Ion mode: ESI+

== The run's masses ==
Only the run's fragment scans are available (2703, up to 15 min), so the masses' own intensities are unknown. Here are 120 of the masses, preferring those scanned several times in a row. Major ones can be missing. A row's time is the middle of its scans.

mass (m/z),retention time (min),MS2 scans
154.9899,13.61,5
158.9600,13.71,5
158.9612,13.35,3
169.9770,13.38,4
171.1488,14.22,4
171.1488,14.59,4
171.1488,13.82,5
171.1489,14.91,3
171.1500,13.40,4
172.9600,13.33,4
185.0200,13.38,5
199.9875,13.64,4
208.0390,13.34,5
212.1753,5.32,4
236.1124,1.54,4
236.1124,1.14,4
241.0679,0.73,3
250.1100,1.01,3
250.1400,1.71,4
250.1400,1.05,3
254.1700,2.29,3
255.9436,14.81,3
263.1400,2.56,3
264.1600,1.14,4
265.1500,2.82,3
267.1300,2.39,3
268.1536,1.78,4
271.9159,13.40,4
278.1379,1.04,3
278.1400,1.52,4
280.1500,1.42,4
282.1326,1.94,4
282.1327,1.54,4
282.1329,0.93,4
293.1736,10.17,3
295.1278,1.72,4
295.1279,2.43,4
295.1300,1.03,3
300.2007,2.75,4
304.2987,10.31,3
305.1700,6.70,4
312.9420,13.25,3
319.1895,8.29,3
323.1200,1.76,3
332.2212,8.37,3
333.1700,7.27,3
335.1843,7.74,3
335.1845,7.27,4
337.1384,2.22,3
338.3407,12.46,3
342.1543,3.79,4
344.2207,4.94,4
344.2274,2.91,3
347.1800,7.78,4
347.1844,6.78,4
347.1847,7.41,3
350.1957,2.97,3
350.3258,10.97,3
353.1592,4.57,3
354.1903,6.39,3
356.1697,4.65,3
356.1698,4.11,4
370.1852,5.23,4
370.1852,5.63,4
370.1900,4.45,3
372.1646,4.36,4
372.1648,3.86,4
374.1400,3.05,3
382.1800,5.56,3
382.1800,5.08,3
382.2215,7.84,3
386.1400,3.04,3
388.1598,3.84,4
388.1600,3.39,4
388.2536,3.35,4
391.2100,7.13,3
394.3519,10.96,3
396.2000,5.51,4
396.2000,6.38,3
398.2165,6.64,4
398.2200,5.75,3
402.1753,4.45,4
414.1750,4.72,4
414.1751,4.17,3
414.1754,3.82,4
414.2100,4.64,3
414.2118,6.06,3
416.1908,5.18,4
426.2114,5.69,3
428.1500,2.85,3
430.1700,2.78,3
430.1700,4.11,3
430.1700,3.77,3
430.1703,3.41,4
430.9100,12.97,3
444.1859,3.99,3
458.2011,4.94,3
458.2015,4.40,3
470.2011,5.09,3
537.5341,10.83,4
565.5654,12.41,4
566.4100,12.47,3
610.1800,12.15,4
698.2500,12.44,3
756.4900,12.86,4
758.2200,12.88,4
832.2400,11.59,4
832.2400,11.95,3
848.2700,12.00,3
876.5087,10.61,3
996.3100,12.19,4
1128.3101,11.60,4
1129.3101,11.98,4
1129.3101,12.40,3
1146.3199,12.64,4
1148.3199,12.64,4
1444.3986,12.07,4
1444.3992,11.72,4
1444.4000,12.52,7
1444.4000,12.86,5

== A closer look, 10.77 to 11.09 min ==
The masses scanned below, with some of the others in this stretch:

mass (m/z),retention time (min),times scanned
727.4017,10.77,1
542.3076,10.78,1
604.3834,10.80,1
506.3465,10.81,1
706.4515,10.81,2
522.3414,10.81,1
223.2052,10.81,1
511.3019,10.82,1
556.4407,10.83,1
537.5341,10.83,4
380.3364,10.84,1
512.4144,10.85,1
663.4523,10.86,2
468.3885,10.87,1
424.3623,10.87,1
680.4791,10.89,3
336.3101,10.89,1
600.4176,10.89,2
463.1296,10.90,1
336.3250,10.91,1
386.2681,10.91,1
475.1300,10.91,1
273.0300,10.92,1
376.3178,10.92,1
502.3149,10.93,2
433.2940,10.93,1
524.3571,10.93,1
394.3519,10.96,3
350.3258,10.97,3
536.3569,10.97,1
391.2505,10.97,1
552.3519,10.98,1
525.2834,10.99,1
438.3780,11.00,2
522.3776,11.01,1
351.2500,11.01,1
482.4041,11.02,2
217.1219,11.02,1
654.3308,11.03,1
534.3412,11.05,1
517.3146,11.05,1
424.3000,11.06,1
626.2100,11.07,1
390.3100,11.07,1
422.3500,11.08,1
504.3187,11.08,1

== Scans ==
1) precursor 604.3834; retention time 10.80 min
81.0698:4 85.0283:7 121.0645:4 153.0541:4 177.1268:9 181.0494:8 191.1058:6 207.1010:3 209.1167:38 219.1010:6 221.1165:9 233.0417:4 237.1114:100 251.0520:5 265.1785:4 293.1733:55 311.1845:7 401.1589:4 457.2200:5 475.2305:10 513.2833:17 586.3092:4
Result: C34H54NO8+; most likely C34H50O8 as [M+NH4]+. No structure assigned. Estimated probability 0.87.
Peaks: 85.0283: C4H5O2+; 177.1268: C12H17O+; 181.0494: C9H9O4+; 191.1058: C12H15O2+; 209.1167: C12H17O3+; 219.1010: C13H15O3+; 221.1165: C13H17O3+; 237.1114: C13H17O4+; 265.1785: C16H25O3+; 293.1733: C17H25O4+; 311.1845: C17H27O5+; 475.2305: C26H35O8+

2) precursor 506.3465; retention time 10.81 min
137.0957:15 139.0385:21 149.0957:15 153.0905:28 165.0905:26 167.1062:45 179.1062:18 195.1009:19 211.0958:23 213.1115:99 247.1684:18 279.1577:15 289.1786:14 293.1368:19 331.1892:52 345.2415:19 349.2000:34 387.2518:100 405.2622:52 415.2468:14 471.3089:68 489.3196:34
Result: Composition C29H48NO6+; not identified further. Estimated probability 1.00.
Peaks: 137.0957: C9H13O+; 139.0385: C7H7O3+; 149.0957: C10H13O+; 153.0905: C9H13O2+; 165.0905: C10H13O2+; 167.1062: C10H15O2+; 179.1062: C11H15O2+; 195.1009: C11H15O3+; 211.0958: C11H15O4+; 213.1115: C11H17O4+; 247.1684: C16H23O2+; 279.1577: C16H23O4+; 289.1786: C18H25O3+; 293.1368: C16H21O5+; 331.1892: C20H27O4+; 345.2415: C22H33O3+; 349.2000: C20H29O5+; 387.2518: C24H35O4+; 405.2622: C24H37O5+; 471.3089: C29H43O5+ (H2O + NH3 lost); 489.3196: C29H45O6+ (NH3 lost)

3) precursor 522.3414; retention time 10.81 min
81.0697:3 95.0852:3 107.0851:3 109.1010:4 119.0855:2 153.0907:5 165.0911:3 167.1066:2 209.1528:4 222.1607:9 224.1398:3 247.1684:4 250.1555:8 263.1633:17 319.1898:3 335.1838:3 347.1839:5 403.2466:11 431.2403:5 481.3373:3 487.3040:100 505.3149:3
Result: C29H48NO7+; most likely C29H44O7 as [M+NH4]+. No structure assigned. Estimated probability 0.88.
Peaks: 109.1010: C8H13+; 153.0907: C9H13O2+; 209.1528: C13H21O2+; 247.1684: C16H23O2+; 263.1633: C16H23O3+; 347.1839: C20H27O5+; 403.2466: C24H35O5+; 487.3040: C29H43O6+ (H2O + NH3 lost)

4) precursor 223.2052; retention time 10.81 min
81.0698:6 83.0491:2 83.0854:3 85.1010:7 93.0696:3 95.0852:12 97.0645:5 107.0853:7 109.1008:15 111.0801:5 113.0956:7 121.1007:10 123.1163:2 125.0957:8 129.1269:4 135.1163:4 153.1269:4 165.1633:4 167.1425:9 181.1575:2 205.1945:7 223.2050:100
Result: C15H27O+; most likely C15H26O as [M+H]+. No structure assigned. Estimated probability 0.74.
Peaks: 81.0698: C6H9+; 83.0491: C5H7O+; 83.0854: C6H11+; 85.1010: C6H13+; 93.0696: C7H9+; 95.0852: C7H11+; 97.0645: C6H9O+; 107.0853: C8H11+; 109.1008: C8H13+; 111.0801: C7H11O+; 113.0956: C7H13O+; 123.1163: C9H15+; 125.0957: C8H13O+ (C7H14 lost); 129.1269: C8H17O+ (C7H10 lost); 135.1163: C10H15+ (C5H12O lost); 153.1269: C10H17O+ (C5H10 lost); 165.1633: C12H21+ (C3H6O lost); 167.1425: C11H19O+ (C4H8 lost); 181.1575: C12H21O+ (C3H6 lost); 205.1945: C15H25+ (H2O lost); 223.2050: C15H27O+ precursor

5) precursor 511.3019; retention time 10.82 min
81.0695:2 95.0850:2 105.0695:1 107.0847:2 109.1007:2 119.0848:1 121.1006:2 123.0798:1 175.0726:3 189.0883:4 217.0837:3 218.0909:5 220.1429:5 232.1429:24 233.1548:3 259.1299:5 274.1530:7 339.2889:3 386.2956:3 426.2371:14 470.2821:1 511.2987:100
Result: C29H44NaO6+; most likely C29H44O6 as [M+Na]+. No structure assigned. This ion alone may not settle the call. Estimated probability 0.91.
Peaks: 81.0695: C6H9+; 95.0850: C7H11+; 107.0847: C8H11+; 109.1007: C8H13+; 123.0798: C8H11O+; 175.0726: C9H12NaO2+; 189.0883: C10H14NaO2+; 217.0837: C11H14NaO3+; 218.0909: C11H15NaO3+•; 259.1299: C14H20NaO3+; 274.1530: C15H23NaO3+•; 339.2889: C21H39O3+; 426.2371: C24H35NaO5+•; 511.2987: C29H44NaO6+ precursor

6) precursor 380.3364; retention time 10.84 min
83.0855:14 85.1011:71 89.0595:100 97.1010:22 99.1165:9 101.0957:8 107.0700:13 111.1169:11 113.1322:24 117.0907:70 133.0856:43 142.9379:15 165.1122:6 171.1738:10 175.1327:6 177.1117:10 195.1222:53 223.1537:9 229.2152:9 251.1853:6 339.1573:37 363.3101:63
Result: Likely 3,6,9,12-Tetraoxatetracosan-1-ol, CCCCCCCCCCCCOCCOCCOCCOCCO or a close isomer (C20H42O5, [M+NH4]+). Estimated probability 0.77. Class: Organooxygen compounds.
Ranked candidates for C20H42O5 [M+NH4]+: 3,6,9,12-Tetraoxatetracosan-1-ol, CCCCCCCCCCCCOCCOCCOCCOCCO: 0.41; CCCCCCCCOCC(C)OCC(C)OCC(C)OCC(C)O: 0.05; something else: 0.54
Peaks: 83.0855: C6H11+; 85.1011: C6H13+; 97.1010: C7H13+; 99.1165: C7H15+; 101.0957: C6H13O+; 107.0700: C4H11O3+; 111.1169: C8H15+; 113.1322: C8H17+; 117.0907: C6H13O2+; 165.1122: C7H17O4+; 171.1738: C11H23O+; 175.1327: C9H19O3+; 195.1222: C8H19O5+; 223.1537: C10H23O5+; 251.1853: C12H27O5+; 363.3101: C20H43O5+ (NH3 lost)

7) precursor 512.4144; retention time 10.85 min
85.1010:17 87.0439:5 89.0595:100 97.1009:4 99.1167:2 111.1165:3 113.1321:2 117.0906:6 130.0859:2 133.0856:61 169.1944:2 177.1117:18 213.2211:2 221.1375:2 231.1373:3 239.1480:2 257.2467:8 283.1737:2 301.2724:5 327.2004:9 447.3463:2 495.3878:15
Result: Likely Dodecylheptaglycol, CCCCCCCCCCCCOCCOCCOCCOCCOCCOCCOCCO or a close isomer (C26H54O8, [M+NH4]+). Estimated probability 0.70. Class: Organooxygen compounds.
Peaks: 85.1010: C6H13+; 87.0439: C4H7O2+; 89.0595: C4H9O2+; 97.1009: C7H13+; 117.0906: C6H13O2+; 177.1117: C8H17O4+; 257.2467: C16H33O2+; 327.2004: C14H31O8+; 495.3878: C26H55O8+ (NH3 lost)

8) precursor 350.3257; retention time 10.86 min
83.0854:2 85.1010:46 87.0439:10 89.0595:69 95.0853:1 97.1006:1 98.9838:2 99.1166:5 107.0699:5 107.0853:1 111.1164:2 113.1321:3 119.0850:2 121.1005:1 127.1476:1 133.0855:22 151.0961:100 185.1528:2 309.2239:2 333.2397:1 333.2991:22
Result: [M+NH4]+ of C19H40O4; a weak lead is 2-[2-(2-tridecoxyethoxy)ethoxy]ethanol, CCCCCCCCCCCCCOCCOCCOCCO or something close to it. Estimated probability 0.57. Class: Organooxygen compounds.
Peaks: 85.1010: C6H13+; 87.0439: C4H7O2+; 99.1166: C7H15+; 107.0699: C4H11O3+; 151.0961: C6H15O4+; 333.2991: C19H41O4+ (NH3 lost)

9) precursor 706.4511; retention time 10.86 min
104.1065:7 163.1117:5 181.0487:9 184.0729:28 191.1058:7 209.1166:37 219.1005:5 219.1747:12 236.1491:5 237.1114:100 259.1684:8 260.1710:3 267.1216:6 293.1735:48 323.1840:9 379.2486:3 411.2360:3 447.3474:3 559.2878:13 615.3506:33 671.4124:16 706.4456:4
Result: Best ion formula, uncertain: C39H64NO10+. Estimated probability 0.61.
Peaks: 163.1117: C11H15O+; 181.0487: C9H9O4+; 191.1058: C12H15O2+; 209.1166: C12H17O3+; 219.1005: C13H15O3+; 219.1747: C15H23O+; 236.1491: C10H22NO5+; 237.1114: C13H17O4+; 259.1684: C17H23O2+; 267.1216: C14H19O5+; 293.1735: C17H25O4+; 323.1840: C18H27O5+; 671.4124: C39H59O9+ (H2O + NH3 lost); 706.4456: C39H64NO10+ precursor

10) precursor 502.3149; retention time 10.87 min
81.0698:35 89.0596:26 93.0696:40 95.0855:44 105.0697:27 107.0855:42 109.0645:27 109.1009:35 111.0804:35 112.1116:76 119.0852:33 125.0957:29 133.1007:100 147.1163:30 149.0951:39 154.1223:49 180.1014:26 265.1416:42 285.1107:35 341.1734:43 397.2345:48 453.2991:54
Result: Best ion formula, uncertain: C29H44NO6+. Estimated probability 0.81.
Peaks: 81.0698: C6H9+; 93.0696: C7H9+; 95.0855: C7H11+; 105.0697: C8H9+; 107.0855: C8H11+; 109.0645: C7H9O+; 109.1009: C8H13+; 111.0804: C7H11O+; 112.1116: C7H14N+; 119.0852: C9H11+; 125.0957: C8H13O+; 147.1163: C11H15+; 149.0951: C10H13O+; 154.1223: C9H16NO+; 180.1014: C10H14NO2+; 285.1107: C17H17O4+; 341.1734: C21H25O4+

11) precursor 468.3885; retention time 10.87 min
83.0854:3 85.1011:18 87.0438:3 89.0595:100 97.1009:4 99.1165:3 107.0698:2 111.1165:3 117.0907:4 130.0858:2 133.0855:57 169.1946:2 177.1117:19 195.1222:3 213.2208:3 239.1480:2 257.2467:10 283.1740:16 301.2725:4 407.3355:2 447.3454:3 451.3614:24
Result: C24H54NO7+; most likely C24H50O7 as [M+NH4]+. No structure assigned. Estimated probability 0.81. Class: Organooxygen compounds.
Ranked candidates for C24H50O7 [M+NH4]+: Hexaethylene glycol monododecyl ether, CCCCCCCCCCCCOCCOCCOCCOCCOCCOCCO: 0.38; CCCCCCCCCCC(C)OCCOCCOCCOCCOCCOCCO (in silico): 0.05; something else: 0.57
Peaks: 85.1011: C6H13+; 97.1009: C7H13+; 117.0907: C6H13O2+; 257.2467: C16H33O2+; 283.1740: C12H27O7+; 451.3614: C24H51O7+ (NH3 lost)

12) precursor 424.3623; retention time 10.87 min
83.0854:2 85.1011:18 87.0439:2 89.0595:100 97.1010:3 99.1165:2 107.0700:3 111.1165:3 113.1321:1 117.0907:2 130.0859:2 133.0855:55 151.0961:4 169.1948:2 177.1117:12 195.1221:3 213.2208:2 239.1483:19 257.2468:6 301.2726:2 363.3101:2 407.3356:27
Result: Likely Laureth-5, CCCCCCCCCCCCOCCOCCOCCOCCOCCO or a close isomer (C22H46O6, [M+NH4]+). Estimated probability 0.82. Class: Organooxygen compounds.
Peaks: 85.1011: C6H13+; 239.1483: C10H23O6+; 407.3356: C22H47O6+ (NH3 lost)

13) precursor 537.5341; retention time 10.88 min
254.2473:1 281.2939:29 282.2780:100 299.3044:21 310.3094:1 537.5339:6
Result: Likely N-[2-(hexadecanoylamino)ethyl]hexadecanamide, CCCCCCCCCCCCCCCC(=O)NCCNC(=O)CCCCCCCCCCCCCCC or a close isomer (C34H68N2O2, [M+H]+). Estimated probability 0.73. Class: Fatty Acyls.
Peaks: 281.2939: C18H37N2+; 282.2780: C18H36NO+; 299.3044: C18H39N2O+; 537.5339: C34H69N2O2+ precursor

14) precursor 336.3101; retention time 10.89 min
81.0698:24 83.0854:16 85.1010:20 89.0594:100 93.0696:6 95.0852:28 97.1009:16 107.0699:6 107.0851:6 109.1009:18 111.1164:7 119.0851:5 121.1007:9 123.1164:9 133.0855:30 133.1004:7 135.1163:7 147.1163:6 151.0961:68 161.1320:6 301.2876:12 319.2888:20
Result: Likely Triethylene Glycol Monododecyl Ether, CCCCCCCCCCCCOCCOCCOCCO or a close isomer (C18H38O4, [M+NH4]+). Estimated probability 0.78. Class: Organooxygen compounds.
Peaks: 81.0698: C6H9+; 83.0854: C6H11+; 85.1010: C6H13+; 93.0696: C7H9+; 95.0852: C7H11+; 97.1009: C7H13+; 107.0699: C4H11O3+; 107.0851: C8H11+; 109.1009: C8H13+; 111.1164: C8H15+; 119.0851: C9H11+; 123.1164: C9H15+; 135.1163: C10H15+; 147.1163: C11H15+; 151.0961: C6H15O4+; 161.1320: C12H17+

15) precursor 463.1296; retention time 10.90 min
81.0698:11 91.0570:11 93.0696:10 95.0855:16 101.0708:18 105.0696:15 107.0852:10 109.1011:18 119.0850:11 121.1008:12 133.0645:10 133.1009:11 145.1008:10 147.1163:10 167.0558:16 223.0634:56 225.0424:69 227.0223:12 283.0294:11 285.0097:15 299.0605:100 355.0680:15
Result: Likely siloxane background ion. Estimated probability 0.97.

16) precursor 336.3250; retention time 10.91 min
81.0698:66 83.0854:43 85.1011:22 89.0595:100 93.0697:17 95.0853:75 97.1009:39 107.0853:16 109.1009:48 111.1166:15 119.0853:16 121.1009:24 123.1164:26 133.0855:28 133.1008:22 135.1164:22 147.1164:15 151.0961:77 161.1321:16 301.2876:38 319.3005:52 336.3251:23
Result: Best ion formula, uncertain: C22H42NO+. Estimated probability 0.87.
Peaks: 81.0698: C6H9+; 83.0854: C6H11+; 85.1011: C6H13+; 93.0697: C7H9+; 95.0853: C7H11+; 97.1009: C7H13+; 107.0853: C8H11+; 109.1009: C8H13+; 111.1166: C8H15+; 119.0853: C9H11+; 123.1164: C9H15+; 135.1164: C10H15+; 147.1164: C11H15+; 161.1321: C12H17+; 301.2876: C22H37+ (H2O + NH3 lost); 336.3251: C22H42NO+ precursor

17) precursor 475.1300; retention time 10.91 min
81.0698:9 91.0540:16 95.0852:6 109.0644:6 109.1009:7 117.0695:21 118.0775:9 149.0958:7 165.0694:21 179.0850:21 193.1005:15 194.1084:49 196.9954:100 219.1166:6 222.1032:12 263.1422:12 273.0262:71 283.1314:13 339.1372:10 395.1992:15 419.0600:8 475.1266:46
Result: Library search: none. No formula scored well. Fragments with one fitting formula: 149.0958 C10H13O+, 117.0695 C9H9+, 109.1009 C8H13+, 109.0644 C7H9O+, 95.0852 C7H11+, 91.0540 C7H7+, 81.0698 C6H9+. Often a marker: 91.0540 (benzyl or tropylium); isomers are possible.

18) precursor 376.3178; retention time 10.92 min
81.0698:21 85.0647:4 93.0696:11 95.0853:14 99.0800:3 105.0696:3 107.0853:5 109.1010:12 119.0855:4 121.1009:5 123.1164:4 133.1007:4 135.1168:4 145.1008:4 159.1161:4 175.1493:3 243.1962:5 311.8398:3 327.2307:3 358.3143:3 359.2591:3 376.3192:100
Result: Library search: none. No formula scored well. Fragments with one fitting formula: 159.1161 C12H15+, 135.1168 C10H15+, 123.1164 C9H15+, 119.0855 C9H11+, 109.1010 C8H13+, 107.0853 C8H11+, 105.0696 C8H9+, 99.0800 C6H11O+, 95.0853 C7H11+, 93.0696 C7H9+, 85.0647 C5H9O+, 81.0698 C6H9+.

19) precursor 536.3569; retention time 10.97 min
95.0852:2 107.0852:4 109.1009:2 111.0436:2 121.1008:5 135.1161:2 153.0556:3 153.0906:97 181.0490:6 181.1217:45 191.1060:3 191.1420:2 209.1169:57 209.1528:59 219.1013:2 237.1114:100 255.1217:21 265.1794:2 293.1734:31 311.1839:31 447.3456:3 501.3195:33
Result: Best ion formula, uncertain: C30H50NO7+. Estimated probability 0.87.
Peaks: 107.0852: C8H11+; 153.0906: C9H13O2+; 181.0490: C9H9O4+; 181.1217: C11H17O2+; 209.1169: C12H17O3+; 209.1528: C13H21O2+; 237.1114: C13H17O4+; 255.1217: C13H19O5+; 293.1734: C17H25O4+; 311.1839: C17H27O5+; 501.3195: C30H45O6+ (H2O + NH3 lost)

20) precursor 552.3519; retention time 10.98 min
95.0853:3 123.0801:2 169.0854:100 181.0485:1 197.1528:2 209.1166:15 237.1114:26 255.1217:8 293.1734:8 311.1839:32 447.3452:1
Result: Composition C30H50NO8+; not identified further. This ion alone may not settle the call. Estimated probability 0.93.
Peaks: 169.0854: C9H13O3+; 209.1166: C12H17O3+; 237.1114: C13H17O4+; 255.1217: C13H19O5+; 293.1734: C17H25O4+; 311.1839: C17H27O5+

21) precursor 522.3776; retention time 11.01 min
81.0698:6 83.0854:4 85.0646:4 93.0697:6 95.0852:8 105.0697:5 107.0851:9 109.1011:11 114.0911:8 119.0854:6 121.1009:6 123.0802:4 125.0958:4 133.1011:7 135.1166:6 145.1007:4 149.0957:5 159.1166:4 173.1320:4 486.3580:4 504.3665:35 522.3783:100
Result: Composition C30H52NO6+; not identified further. Estimated probability 1.00.
Peaks: 81.0698: C6H9+; 83.0854: C6H11+; 85.0646: C5H9O+; 93.0697: C7H9+; 95.0852: C7H11+; 105.0697: C8H9+; 107.0851: C8H11+; 109.1011: C8H13+; 114.0911: C6H12NO+; 119.0854: C9H11+; 123.0802: C8H11O+; 125.0958: C8H13O+; 135.1166: C10H15+; 149.0957: C10H13O+; 159.1166: C12H15+; 173.1320: C13H17+; 486.3580: C30H48NO4+ (2 H2O lost); 504.3665: C30H50NO5+ (H2O lost); 522.3783: C30H52NO6+ precursor

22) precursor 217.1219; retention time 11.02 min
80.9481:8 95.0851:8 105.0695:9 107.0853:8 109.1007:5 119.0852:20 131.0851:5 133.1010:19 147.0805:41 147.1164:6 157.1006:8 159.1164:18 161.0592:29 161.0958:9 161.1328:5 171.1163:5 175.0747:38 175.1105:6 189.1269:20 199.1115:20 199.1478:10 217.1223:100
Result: Composition C14H17O2+; not identified further. Estimated probability 1.00.
Peaks: 95.0851: C7H11+; 105.0695: C8H9+; 107.0853: C8H11+; 109.1007: C8H13+; 119.0852: C9H11+ (C5H6O2 lost); 131.0851: C10H11+ (C4H6O2 lost); 147.0805: C10H11O+ (C4H6O lost); 147.1164: C11H15+ (C3H2O2 lost); 157.1006: C12H13+ (C2H4O2 lost); 159.1164: C12H15+ (C2H2O2 lost); 161.0592: C10H9O2+ (C4H8 lost); 161.0958: C11H13O+ (C3H4O lost); 161.1328: C12H17+ (C2O2 lost); 171.1163: C13H15+ (CH2O2 lost); 175.0747: C11H11O2+ (C3H6 lost); 175.1105: C12H15O+ (C2H2O lost); 189.1269: C13H17O+ (CO lost); 199.1115: C14H15O+ (H2O lost); 217.1223: C14H17O2+ precursor

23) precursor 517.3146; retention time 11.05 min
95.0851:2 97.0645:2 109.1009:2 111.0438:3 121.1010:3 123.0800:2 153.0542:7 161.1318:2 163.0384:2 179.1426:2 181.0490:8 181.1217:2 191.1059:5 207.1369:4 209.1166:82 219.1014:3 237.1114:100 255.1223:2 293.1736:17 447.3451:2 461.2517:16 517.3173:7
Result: Composition C30H45O7+; not identified further. Estimated probability 0.99.
Peaks: 153.0542: C8H9O3+; 181.0490: C9H9O4+; 191.1059: C12H15O2+; 207.1369: C13H19O2+; 209.1166: C12H17O3+; 237.1114: C13H17O4+; 293.1736: C17H25O4+; 461.2517: C26H37O7+ (C4H8 lost); 517.3173: C30H45O7+ precursor

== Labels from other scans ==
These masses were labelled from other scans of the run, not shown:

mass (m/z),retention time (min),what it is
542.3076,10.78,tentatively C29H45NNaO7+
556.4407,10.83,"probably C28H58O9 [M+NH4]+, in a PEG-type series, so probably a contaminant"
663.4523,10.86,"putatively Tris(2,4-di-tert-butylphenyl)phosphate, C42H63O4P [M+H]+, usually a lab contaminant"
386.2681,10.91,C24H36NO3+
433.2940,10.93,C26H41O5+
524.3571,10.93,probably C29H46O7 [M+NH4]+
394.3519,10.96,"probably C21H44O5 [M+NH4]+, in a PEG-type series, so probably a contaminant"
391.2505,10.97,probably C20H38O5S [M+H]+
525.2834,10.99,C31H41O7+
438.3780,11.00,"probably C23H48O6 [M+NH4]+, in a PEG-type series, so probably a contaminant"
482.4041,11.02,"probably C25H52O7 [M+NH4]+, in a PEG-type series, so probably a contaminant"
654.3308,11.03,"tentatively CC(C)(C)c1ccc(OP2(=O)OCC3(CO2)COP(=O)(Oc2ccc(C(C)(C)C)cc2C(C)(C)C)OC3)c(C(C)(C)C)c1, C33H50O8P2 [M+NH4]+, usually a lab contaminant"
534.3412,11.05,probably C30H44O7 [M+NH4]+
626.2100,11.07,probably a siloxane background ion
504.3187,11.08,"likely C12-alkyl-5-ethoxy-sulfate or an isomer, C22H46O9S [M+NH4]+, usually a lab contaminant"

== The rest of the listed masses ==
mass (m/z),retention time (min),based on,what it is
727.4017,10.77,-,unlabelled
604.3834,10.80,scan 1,probably C34H50O8 [M+NH4]+
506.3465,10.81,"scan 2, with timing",probably [M+NH4]+ of the molecule that gives 511.3019 (C29H44O6)
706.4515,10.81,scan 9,tentatively C39H64NO10+
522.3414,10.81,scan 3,probably C29H44O7 [M+NH4]+
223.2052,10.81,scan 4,probably C15H26O [M+H]+
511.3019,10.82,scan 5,probably C29H44O6 [M+Na]+
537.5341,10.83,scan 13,"likely N-[2-(hexadecanoylamino)ethyl]hexadecanamide or an isomer, C34H68N2O2 [M+H]+, usually a lab contaminant"
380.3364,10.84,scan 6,"likely 3,6,9,12-Tetraoxatetracosan-1-ol or an isomer, C20H42O5 [M+NH4]+, usually a lab contaminant"
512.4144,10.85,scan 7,"likely Dodecylheptaglycol or an isomer, C26H54O8 [M+NH4]+, usually a lab contaminant"
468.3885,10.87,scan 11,"probably C24H50O7 [M+NH4]+, in a PEG-type series, so probably a contaminant"
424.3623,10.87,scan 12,"likely Laureth-5 or an isomer, C22H46O6 [M+NH4]+, usually a lab contaminant"
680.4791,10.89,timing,"probably [M+NH4]+ of the molecule that gives 663.4523 (putatively Tris(2,4-di-tert-butylphenyl)phosphate), usually a lab contaminant"
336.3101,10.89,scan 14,"likely Triethylene Glycol Monododecyl Ether or an isomer, C18H38O4 [M+NH4]+, usually a lab contaminant"
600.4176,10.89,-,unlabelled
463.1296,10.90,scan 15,probably a siloxane background ion
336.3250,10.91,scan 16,tentatively C22H42NO+
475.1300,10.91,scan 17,unlabelled
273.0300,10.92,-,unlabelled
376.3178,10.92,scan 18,unlabelled
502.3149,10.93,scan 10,tentatively C29H44NO6+
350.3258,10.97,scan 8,"tentatively 2-[2-(2-tridecoxyethoxy)ethoxy]ethanol or an isomer, C19H40O4 [M+NH4]+, usually a lab contaminant"
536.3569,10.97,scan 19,tentatively C30H50NO7+
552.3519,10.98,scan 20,probably C30H50NO8+
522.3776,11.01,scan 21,C30H52NO6+
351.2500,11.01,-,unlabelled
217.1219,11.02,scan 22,C14H17O2+
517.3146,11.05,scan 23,C30H45O7+
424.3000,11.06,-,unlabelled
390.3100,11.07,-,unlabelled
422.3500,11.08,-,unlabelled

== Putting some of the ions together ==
- At 10.82 min, 2 masses probably come from one molecule, C29H44O6: 511.3019 [M+Na]+ and 506.3465 [M+NH4]+.
- At 10.86 min, 2 masses probably come from one molecule, putatively Tris(2,4-di-tert-butylphenyl)phosphate (C42H63O4P), usually a lab contaminant: 663.4523 [M+H]+ and 680.4791 [M+NH4]+.